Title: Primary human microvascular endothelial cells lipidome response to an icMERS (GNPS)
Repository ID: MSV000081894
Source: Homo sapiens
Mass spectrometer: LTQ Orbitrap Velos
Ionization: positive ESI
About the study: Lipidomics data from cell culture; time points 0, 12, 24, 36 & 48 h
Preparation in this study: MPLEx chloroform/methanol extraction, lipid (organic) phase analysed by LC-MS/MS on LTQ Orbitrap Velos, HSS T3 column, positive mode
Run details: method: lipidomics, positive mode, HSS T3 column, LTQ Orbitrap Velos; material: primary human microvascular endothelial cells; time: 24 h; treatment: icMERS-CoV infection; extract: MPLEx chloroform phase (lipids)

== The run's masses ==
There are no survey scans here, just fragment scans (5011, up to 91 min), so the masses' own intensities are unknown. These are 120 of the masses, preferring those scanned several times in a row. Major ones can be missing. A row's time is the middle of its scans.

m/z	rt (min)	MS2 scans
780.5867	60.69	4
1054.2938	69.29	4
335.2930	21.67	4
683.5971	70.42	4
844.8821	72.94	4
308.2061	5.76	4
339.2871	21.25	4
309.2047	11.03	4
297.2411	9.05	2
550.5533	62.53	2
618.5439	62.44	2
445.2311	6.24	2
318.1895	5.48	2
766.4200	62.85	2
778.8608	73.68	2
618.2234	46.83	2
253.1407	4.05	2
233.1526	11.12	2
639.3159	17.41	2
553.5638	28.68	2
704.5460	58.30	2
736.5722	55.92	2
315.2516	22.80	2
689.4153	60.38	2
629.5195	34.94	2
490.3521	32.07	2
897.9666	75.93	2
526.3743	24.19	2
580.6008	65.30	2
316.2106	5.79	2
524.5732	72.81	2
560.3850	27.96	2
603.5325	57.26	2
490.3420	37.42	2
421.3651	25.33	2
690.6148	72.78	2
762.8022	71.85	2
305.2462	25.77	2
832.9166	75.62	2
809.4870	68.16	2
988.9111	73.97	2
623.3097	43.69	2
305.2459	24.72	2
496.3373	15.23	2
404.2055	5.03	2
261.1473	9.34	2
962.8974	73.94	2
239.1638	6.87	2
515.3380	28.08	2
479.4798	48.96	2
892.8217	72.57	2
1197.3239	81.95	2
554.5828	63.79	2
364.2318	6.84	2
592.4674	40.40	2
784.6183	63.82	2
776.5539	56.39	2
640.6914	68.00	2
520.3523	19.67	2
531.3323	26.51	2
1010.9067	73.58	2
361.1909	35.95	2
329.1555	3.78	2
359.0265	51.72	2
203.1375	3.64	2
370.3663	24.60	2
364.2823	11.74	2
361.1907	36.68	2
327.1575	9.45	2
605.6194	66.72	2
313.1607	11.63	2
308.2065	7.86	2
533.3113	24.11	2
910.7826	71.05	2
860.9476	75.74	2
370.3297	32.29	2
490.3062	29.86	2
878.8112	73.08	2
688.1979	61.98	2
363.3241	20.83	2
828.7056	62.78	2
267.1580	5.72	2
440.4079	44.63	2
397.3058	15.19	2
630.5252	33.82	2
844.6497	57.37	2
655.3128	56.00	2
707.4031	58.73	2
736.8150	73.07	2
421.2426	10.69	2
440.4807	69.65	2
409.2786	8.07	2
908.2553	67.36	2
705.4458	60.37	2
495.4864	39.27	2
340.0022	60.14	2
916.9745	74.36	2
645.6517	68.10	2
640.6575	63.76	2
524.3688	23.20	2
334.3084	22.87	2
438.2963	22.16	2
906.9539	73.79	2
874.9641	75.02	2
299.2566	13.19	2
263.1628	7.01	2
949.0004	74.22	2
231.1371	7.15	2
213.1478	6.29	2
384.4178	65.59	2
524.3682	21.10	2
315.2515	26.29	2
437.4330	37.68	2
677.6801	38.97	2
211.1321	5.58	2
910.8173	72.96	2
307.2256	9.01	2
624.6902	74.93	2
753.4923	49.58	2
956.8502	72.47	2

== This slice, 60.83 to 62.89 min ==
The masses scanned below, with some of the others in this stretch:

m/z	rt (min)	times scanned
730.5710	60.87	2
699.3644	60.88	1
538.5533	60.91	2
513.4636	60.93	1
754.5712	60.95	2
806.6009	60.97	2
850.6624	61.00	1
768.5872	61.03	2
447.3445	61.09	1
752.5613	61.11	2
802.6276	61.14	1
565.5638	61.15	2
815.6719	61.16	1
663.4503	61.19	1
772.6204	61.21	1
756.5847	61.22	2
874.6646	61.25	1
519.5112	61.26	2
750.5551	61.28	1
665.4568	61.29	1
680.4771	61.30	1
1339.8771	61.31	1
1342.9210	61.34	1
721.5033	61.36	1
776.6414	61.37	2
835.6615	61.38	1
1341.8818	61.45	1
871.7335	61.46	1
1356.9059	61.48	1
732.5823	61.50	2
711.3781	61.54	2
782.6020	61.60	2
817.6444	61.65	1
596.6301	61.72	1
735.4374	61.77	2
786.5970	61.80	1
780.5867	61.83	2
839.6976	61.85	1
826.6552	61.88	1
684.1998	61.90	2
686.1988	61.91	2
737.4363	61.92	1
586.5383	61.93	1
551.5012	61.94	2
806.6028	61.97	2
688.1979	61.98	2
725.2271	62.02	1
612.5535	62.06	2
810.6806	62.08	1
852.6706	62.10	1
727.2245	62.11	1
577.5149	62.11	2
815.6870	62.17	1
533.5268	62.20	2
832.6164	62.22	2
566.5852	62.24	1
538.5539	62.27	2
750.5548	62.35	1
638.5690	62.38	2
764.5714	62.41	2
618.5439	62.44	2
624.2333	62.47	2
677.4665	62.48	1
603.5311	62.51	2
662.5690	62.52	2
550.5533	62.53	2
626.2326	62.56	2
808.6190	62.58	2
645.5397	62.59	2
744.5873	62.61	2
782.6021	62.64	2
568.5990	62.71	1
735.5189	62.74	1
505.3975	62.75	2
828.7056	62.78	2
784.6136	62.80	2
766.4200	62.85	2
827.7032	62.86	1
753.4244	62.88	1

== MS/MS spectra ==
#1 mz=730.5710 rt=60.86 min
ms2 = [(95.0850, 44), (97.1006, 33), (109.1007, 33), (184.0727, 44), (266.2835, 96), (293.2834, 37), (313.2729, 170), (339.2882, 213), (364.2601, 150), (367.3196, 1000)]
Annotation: Composition C41H81NO7P+; not identified further. Estimated probability 0.99. Class: Glycerophospholipids.
Peak assignments: 367.3196 C23H43O3+ | 364.2601 C18H39NO4P+ | 339.2882 C21H39O3+ | 313.2729 C19H37O3+ | 266.2835 C18H36N+ | 184.0727 C5H15NO4P+ | 95.0850 C7H11+

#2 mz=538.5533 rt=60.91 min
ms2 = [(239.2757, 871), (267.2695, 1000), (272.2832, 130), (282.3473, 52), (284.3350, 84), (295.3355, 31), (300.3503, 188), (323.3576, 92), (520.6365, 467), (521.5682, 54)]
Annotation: Composition C35H72NO2+; not identified further. This scan alone may not settle the call.

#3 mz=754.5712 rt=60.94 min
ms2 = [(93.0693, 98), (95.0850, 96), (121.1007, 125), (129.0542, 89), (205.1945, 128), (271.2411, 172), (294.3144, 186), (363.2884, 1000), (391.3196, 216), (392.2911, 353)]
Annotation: Composition C43H81NO7P+; not identified further. Estimated probability 1.00. Class: Glycerophospholipids.
Peak assignments: 392.2911 C20H43NO4P+ | 391.3196 C25H43O3+ | 363.2884 C23H39O3+ | 294.3144 C20H40N+ | 271.2411 C20H31+ | 205.1945 C15H25+ | 129.0542 C6H9O3+ | 121.1007 C9H13+ | 95.0850 C7H11+ | 93.0693 C7H9+

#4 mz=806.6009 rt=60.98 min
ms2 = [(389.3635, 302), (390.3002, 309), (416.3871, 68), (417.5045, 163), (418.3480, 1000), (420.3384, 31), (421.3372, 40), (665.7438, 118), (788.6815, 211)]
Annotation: Best ion formula, uncertain: C47H85NO7P+. This scan alone may not settle the call.

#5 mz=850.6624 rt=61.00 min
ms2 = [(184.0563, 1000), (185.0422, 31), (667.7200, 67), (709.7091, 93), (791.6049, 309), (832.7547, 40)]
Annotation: Best ion formula, uncertain: C50H93NO7P+. This scan alone may not settle the call.

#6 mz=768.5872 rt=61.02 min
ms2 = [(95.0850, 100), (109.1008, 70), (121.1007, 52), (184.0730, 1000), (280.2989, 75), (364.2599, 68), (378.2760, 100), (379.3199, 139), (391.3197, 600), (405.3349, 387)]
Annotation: Best ion formula, uncertain: C44H83NO7P+. Estimated probability 0.83. Class: Glycerophospholipids.
Peak assignments: 405.3349 C26H45O3+ | 391.3197 C25H43O3+ | 379.3199 C24H43O3+ | 378.2760 C19H41NO4P+ | 364.2599 C18H39NO4P+ | 280.2989 C19H38N+ | 184.0730 C5H15NO4P+ | 121.1007 C9H13+ | 109.1008 C8H13+ | 95.0850 C7H11+

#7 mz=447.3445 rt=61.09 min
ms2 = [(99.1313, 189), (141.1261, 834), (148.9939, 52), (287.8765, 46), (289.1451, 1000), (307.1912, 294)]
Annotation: Best ion formula, uncertain: C28H47O4+. Some main peaks are unassigned, so the spectrum may be mixed.

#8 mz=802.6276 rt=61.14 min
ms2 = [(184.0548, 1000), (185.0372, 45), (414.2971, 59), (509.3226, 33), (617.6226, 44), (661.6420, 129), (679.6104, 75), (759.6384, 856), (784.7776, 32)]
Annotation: Composition C45H89NO8P+; not identified further. This scan alone may not settle the call. Some main peaks are unassigned, so the spectrum may be mixed.

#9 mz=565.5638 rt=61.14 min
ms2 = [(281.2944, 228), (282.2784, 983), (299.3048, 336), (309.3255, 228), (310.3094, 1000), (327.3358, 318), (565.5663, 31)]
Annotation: [M+H]+ of C36H72N2O2; probably N-[2-(hexadecanoylamino)ethyl]octadecanamide, CCCCCCCCCCCCCCCCCC(=O)NCCNC(=O)CCCCCCCCCCCCCCC or a near isomer. Estimated probability 0.73. Class: Fatty Acyls.
Peak assignments: 565.5663 C36H73N2O2+ precursor | 327.3358 C20H43N2O+ | 310.3094 C20H40NO+ | 309.3255 C20H41N2+ | 299.3048 C18H39N2O+ | 282.2784 C18H36NO+ | 281.2944 C18H37N2+

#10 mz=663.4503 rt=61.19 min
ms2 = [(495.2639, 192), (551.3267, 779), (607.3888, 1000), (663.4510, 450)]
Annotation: Likely Tris(2,4-di-tert-butylphenyl)phosphate, CC(C)(C)c1ccc(OP(=O)(Oc2ccc(C(C)(C)C)cc2C(C)(C)C)Oc2ccc(C(C)(C)C)cc2C(C)(C)C)c(C(C)(C)C)c1 (C42H63O4P, [M+H]+). Estimated probability 0.78. Class: Organic phosphoric acids and derivatives.
Chance of each structure for C42H63O4P [M+H]+: Tris(2,4-di-tert-butylphenyl)phosphate, CC(C)(C)c1ccc(OP(=O)(Oc2ccc(C(C)(C)C)cc2C(C)(C)C)Oc2ccc(C(C)(C)C)cc2C(C)(C)C)c(C(C)(C)C)c1, p=0.78 | other, p=0.22
Peak assignments: 663.4510 C42H64O4P+ precursor | 607.3888 C38H56O4P+ loss of C4H8 | 551.3267 C34H48O4P+ | 495.2639 C30H40O4P+

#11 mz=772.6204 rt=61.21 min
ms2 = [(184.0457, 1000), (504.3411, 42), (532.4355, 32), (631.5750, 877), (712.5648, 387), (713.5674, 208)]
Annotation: Best ion formula, uncertain: C44H87NO7P+. This scan alone may not settle the call.

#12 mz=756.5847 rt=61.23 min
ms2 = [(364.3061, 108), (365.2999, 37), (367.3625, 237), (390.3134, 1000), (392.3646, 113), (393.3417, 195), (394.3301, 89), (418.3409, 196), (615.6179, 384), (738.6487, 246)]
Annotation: Best ion formula, uncertain: C43H83NO7P+. This scan alone may not settle the call.

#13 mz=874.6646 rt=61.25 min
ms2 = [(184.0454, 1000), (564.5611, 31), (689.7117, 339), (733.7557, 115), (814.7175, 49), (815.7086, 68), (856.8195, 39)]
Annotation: Best ion formula, uncertain: C52H93NO7P+.

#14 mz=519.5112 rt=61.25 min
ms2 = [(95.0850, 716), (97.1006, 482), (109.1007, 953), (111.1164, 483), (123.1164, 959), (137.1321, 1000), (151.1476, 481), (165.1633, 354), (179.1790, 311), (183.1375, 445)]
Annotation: Best ion formula, uncertain: C35H67O2+. Estimated probability 0.81.
Peak assignments: 183.1375 C11H19O2+ | 179.1790 C13H23+ | 165.1633 C12H21+ | 151.1476 C11H19+ | 137.1321 C10H17+ | 123.1164 C9H15+ | 111.1164 C8H15+ | 109.1007 C8H13+ | 97.1006 C7H13+ | 95.0850 C7H11+

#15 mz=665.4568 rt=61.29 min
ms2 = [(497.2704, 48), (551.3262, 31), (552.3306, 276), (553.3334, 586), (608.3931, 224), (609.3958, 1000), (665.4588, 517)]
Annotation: Best ion formula, uncertain: C42H64O4P+. The selected precursor is its M+2 isotope peak.

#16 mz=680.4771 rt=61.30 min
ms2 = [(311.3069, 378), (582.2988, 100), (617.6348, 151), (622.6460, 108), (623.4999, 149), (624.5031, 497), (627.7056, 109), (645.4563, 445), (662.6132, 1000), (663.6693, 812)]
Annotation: Best ion formula, uncertain: C42H67NO4P+. Another ion of the same compound would help confirm this.

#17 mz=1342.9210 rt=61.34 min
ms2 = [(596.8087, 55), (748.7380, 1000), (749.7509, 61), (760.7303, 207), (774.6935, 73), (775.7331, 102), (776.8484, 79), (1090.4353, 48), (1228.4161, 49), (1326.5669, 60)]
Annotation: Best ion formula, uncertain: C84H130NO8P2+. Another ion of the same compound would help confirm this. Some main peaks are unassigned, so the spectrum may be mixed.

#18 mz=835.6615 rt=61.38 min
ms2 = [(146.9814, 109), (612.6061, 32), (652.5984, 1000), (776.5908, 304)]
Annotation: Lipid SM 42:2;O2 (C47H93N2O6P, [M+Na]+); chains and positions are not fixed. Estimated probability 0.94.
Peak assignments: 776.5908 C44H84NNaO6P+ loss of C3H9N | 146.9814 C2H5NaO4P+

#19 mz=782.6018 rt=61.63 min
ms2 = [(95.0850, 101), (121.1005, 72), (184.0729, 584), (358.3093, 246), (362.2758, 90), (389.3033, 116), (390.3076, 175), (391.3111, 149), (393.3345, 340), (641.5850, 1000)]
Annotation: Composition C45H85NO7P+; not identified further. Estimated probability 0.99. Class: Glycerophospholipids.
Peak assignments: 641.5850 C43H77O3+ | 393.3345 C25H45O3+ | 389.3033 C25H41O3+ | 358.3093 C24H40NO+ | 184.0729 C5H15NO4P+ | 121.1005 C9H13+ | 95.0850 C7H11+

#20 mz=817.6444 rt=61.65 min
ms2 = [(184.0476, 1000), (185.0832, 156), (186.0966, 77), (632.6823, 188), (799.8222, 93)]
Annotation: Best ion formula, uncertain: C46H91NO8P+. The selected precursor is its M+1 isotope peak.

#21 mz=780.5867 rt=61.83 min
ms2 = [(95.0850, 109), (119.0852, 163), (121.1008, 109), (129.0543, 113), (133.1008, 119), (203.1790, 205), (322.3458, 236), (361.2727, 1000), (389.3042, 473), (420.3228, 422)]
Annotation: Composition C45H83NO7P+; not identified further. Estimated probability 1.00. Class: Glycerophospholipids.
Peak assignments: 420.3228 C22H47NO4P+ | 389.3042 C25H41O3+ | 361.2727 C23H37O3+ | 322.3458 C22H44N+ | 203.1790 C15H23+ | 133.1008 C10H13+ | 129.0543 C6H9O3+ | 121.1008 C9H13+ | 119.0852 C9H11+ | 95.0850 C7H11+

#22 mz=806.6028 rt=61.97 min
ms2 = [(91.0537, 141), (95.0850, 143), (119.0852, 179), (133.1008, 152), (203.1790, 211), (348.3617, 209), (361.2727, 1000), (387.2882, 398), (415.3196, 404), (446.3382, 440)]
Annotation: Composition C47H85NO7P+; not identified further. Estimated probability 0.97. Class: Glycerophospholipids.
Peak assignments: 446.3382 C24H49NO4P+ | 415.3196 C27H43O3+ | 387.2882 C25H39O3+ | 361.2727 C23H37O3+ | 348.3617 C24H46N+ | 203.1790 C15H23+ | 133.1008 C10H13+ | 119.0852 C9H11+ | 95.0850 C7H11+ | 91.0537 C7H7+

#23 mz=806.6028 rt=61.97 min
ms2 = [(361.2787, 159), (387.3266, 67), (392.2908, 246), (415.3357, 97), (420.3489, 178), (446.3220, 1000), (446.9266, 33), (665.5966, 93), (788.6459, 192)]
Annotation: Best ion formula, uncertain: C47H85NO7P+. This scan alone may not settle the call.

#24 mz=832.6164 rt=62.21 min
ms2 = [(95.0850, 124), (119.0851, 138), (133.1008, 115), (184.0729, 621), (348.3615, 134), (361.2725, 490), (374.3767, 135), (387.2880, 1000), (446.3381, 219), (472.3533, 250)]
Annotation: Composition C49H87NO7P+; not identified further. Estimated probability 0.97. Class: Glycerophospholipids.
Peak assignments: 472.3533 C26H51NO4P+ | 446.3381 C24H49NO4P+ | 387.2880 C25H39O3+ | 374.3767 C26H48N+ | 361.2725 C23H37O3+ | 348.3615 C24H46N+ | 184.0729 C5H15NO4P+ | 133.1008 C10H13+ | 119.0851 C9H11+ | 95.0850 C7H11+

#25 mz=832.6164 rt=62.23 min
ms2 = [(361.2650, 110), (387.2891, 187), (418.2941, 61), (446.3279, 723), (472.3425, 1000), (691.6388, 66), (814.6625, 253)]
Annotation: Composition C49H87NO7P+; not identified further. This scan alone may not settle the call.

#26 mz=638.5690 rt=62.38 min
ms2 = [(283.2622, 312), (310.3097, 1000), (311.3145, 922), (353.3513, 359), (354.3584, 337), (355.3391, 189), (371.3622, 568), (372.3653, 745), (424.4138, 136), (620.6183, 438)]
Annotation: Best ion formula, uncertain: C39H76NO5+.

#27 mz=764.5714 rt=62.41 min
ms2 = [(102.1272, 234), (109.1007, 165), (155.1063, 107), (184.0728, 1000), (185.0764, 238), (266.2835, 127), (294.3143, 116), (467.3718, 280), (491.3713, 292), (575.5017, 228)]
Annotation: Fragments with one fitting formula: 155.1063 C9H15O2+, 109.1007 C8H13+, 102.1272 C6H16N+.

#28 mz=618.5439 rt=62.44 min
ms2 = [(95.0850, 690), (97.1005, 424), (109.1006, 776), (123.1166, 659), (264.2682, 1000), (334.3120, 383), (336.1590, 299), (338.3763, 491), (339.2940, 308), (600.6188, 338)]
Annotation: Best ion formula, uncertain: C39H72NO4+. Estimated probability 0.67.
Peak assignments: 338.3763 C23H48N+ | 264.2682 C18H34N+ | 123.1166 C9H15+ | 109.1006 C8H13+ | 97.1005 C7H13+ | 95.0850 C7H11+

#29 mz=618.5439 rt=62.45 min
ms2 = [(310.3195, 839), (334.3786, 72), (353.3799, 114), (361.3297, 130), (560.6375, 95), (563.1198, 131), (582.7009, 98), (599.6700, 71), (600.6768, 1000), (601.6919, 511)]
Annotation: Best ion formula, uncertain: C39H72NO4+. This scan alone may not settle the call.

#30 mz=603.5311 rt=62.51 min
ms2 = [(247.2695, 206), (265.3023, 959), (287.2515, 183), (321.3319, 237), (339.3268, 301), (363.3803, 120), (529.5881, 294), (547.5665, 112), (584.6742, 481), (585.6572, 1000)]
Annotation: Best ion formula, uncertain: C39H71O4+. This scan alone may not settle the call.

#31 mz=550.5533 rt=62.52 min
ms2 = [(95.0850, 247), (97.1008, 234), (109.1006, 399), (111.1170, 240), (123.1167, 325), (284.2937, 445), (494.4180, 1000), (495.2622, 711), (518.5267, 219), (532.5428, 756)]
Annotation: Ion C36H72NO2+, likely [M+H]+ of C36H71NO2; structure open. Estimated probability 0.90.
Chance of each structure for C36H71NO2 [M+H]+: N-(3-hydroxyoctadec-4-enyl)octadecanamide, CCCCCCCCCCCCCC=CC(O)CCNC(=O)CCCCCCCCCCCCCCCCC, p=0.07 | N-[(E,2S,3R)-3-hydroxyoctadec-4-en-2-yl]octadecanamide, CCCCCCCCCCCCCC=CC(O)C(C)NC(=O)CCCCCCCCCCCCCCCCC, p=0.06 | N-[(E,2S)-1-hydroxyoctadec-4-en-2-yl]octadecanamide, CCCCCCCCCCCCCC=CCC(CO)NC(=O)CCCCCCCCCCCCCCCCC, p=0.06 | N-[(Z)-18-hydroxyoctadec-9-enyl]octadecanamide, CCCCCCCCCCCCCCCCCC(=O)NCCCCCCCCC=CCCCCCCCCO, p=0.03 | other, p=0.78
Peak assignments: 532.5428 C36H70NO+ loss of H2O | 518.5267 C35H68NO+ loss of CH4O | 284.2937 C18H38NO+ | 123.1167 C9H15+ | 111.1170 C8H15+ | 109.1006 C8H13+ | 97.1008 C7H13+ | 95.0850 C7H11+

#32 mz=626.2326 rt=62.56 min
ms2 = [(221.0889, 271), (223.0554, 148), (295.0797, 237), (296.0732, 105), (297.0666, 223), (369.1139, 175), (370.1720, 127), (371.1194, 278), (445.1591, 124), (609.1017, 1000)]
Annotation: Likely siloxane background ion. This scan alone may not settle the call. Estimated probability 0.93.

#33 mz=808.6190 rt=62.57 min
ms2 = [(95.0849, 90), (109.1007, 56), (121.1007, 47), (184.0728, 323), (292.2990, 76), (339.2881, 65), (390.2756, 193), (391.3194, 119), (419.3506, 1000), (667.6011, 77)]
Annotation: Best ion formula, uncertain: C47H87NO7P+. Estimated probability 0.83. Class: Glycerophospholipids.
Peak assignments: 667.6011 C45H79O3+ | 419.3506 C27H47O3+ | 391.3194 C25H43O3+ | 390.2756 C20H41NO4P+ | 339.2881 C21H39O3+ | 292.2990 C20H38N+ | 184.0728 C5H15NO4P+ | 121.1007 C9H13+ | 109.1007 C8H13+ | 95.0849 C7H11+

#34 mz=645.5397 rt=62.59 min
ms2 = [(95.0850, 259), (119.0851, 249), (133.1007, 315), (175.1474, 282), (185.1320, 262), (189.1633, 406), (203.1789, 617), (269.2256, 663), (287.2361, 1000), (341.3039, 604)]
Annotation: Ion C41H73O5+, likely [M+H]+ of C41H72O5; structure open. Estimated probability 0.99. Class: Glycerolipids.
Peak assignments: 341.3039 C21H41O3+ | 287.2361 C20H31O+ | 269.2256 C20H29+ | 203.1789 C15H23+ | 189.1633 C14H21+ | 185.1320 C14H17+ | 175.1474 C13H19+ | 133.1007 C10H13+ | 119.0851 C9H11+ | 95.0850 C7H11+

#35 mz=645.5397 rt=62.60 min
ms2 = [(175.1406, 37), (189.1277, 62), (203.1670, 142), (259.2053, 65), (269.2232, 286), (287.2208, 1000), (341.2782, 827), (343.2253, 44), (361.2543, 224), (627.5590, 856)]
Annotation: Best ion formula, uncertain: C41H73O5+. This scan alone may not settle the call. Some main peaks are unassigned, so the spectrum may be mixed.

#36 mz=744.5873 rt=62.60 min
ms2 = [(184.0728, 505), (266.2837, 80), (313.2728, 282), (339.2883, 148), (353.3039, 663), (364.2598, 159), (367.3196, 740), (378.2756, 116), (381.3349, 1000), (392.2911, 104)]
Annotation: ether phosphatidylcholine; PC O-34:2; C42H82NO7P; [M+H]+.
Peak assignments: 392.2911 C20H43NO4P+ | 381.3349 C24H45O3+ | 378.2756 C19H41NO4P+ | 367.3196 C23H43O3+ | 364.2598 C18H39NO4P+ | 353.3039 C22H41O3+ | 339.2883 C21H39O3+ | 313.2728 C19H37O3+ | 266.2837 C18H36N+ | 184.0728 C5H15NO4P+

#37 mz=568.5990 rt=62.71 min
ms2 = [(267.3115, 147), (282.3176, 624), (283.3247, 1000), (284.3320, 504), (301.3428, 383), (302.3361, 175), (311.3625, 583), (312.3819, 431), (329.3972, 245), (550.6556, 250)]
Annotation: Best ion formula, uncertain: C37H78NO2+. This scan alone may not settle the call.

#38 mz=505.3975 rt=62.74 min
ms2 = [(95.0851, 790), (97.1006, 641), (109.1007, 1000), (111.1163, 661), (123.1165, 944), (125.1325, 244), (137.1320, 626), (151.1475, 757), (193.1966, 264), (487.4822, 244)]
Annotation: Fragments with one fitting formula: 151.1475 C11H19+, 137.1320 C10H17+, 125.1325 C9H17+, 123.1165 C9H15+, 111.1163 C8H15+, 109.1007 C8H13+, 97.1006 C7H13+, 95.0851 C7H11+.

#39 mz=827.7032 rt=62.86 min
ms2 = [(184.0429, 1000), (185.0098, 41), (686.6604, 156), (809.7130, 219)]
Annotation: Best ion formula, uncertain: C48H95N2O8+. This scan alone may not settle the call. Some main peaks are unassigned, so the spectrum may be mixed.

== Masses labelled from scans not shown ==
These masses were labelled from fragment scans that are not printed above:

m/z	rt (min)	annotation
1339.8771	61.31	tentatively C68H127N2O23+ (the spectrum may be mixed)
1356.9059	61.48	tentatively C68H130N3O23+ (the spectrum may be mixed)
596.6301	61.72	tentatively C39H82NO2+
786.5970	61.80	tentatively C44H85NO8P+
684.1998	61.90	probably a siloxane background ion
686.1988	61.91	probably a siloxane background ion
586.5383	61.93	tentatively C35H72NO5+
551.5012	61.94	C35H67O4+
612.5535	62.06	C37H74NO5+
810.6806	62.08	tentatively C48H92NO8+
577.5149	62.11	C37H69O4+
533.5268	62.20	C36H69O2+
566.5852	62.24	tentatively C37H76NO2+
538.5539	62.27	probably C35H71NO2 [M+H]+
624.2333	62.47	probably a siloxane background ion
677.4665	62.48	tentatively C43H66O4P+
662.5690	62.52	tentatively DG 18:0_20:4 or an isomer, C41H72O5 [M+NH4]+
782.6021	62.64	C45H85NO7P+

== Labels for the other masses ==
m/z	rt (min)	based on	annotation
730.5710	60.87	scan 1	C41H81NO7P+
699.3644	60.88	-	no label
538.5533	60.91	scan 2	probably C35H72NO2+
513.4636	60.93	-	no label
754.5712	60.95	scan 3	C43H81NO7P+
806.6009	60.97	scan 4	tentatively C47H85NO7P+
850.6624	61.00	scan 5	tentatively C50H93NO7P+
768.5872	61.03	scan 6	tentatively C44H83NO7P+
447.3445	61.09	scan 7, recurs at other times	tentatively C28H47O4+ (the spectrum may be mixed) (perhaps background, or a peak's tail)
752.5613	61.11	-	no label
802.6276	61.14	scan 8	probably C45H89NO8P+ (the spectrum may be mixed)
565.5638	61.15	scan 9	likely N-[2-(hexadecanoylamino)ethyl]octadecanamide or an isomer, C36H72N2O2 [M+H]+, usually a lab contaminant
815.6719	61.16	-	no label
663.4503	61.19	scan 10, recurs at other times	likely Tris(2,4-di-tert-butylphenyl)phosphate, C42H63O4P [M+H]+, usually a lab contaminant (perhaps background, or a peak's tail)
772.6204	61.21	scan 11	tentatively C44H87NO7P+
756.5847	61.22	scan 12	tentatively C43H83NO7P+
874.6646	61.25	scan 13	tentatively C52H93NO7P+
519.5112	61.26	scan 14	tentatively C35H67O2+
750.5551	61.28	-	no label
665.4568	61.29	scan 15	perhaps an isotope peak of C42H64O4P+
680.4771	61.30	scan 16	tentatively C42H67NO4P+
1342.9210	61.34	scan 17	tentatively C84H130NO8P2+ (the spectrum may be mixed)
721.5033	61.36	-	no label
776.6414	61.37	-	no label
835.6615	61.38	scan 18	SM 42:2;O2, C47H93N2O6P [M+Na]+
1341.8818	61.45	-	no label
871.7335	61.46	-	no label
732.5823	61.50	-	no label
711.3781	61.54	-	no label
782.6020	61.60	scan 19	C45H85NO7P+
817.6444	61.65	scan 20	perhaps an isotope peak of C46H91NO8P+
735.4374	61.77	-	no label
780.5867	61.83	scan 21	C45H83NO7P+
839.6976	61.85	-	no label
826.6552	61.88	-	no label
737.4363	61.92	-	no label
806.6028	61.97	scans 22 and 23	C47H85NO7P+
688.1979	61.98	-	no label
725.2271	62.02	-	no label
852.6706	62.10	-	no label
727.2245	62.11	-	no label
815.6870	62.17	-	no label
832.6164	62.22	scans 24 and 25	C49H87NO7P+
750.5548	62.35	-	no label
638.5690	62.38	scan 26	tentatively C39H76NO5+
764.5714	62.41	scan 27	no label
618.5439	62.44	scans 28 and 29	tentatively C39H72NO4+
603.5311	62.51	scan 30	tentatively C39H71O4+
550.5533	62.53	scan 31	probably C36H71NO2 [M+H]+
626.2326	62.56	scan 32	probably a siloxane background ion
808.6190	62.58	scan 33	tentatively C47H87NO7P+
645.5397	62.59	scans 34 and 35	probably C41H72O5 [M+H]+
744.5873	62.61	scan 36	PC O-34:2, C42H82NO7P [M+H]+
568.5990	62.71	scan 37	tentatively C37H78NO2+
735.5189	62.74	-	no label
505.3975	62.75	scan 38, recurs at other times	no label (perhaps background, or a peak's tail)
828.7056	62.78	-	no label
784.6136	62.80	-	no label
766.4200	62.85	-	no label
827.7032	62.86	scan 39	tentatively C48H95N2O8+ (the spectrum may be mixed)
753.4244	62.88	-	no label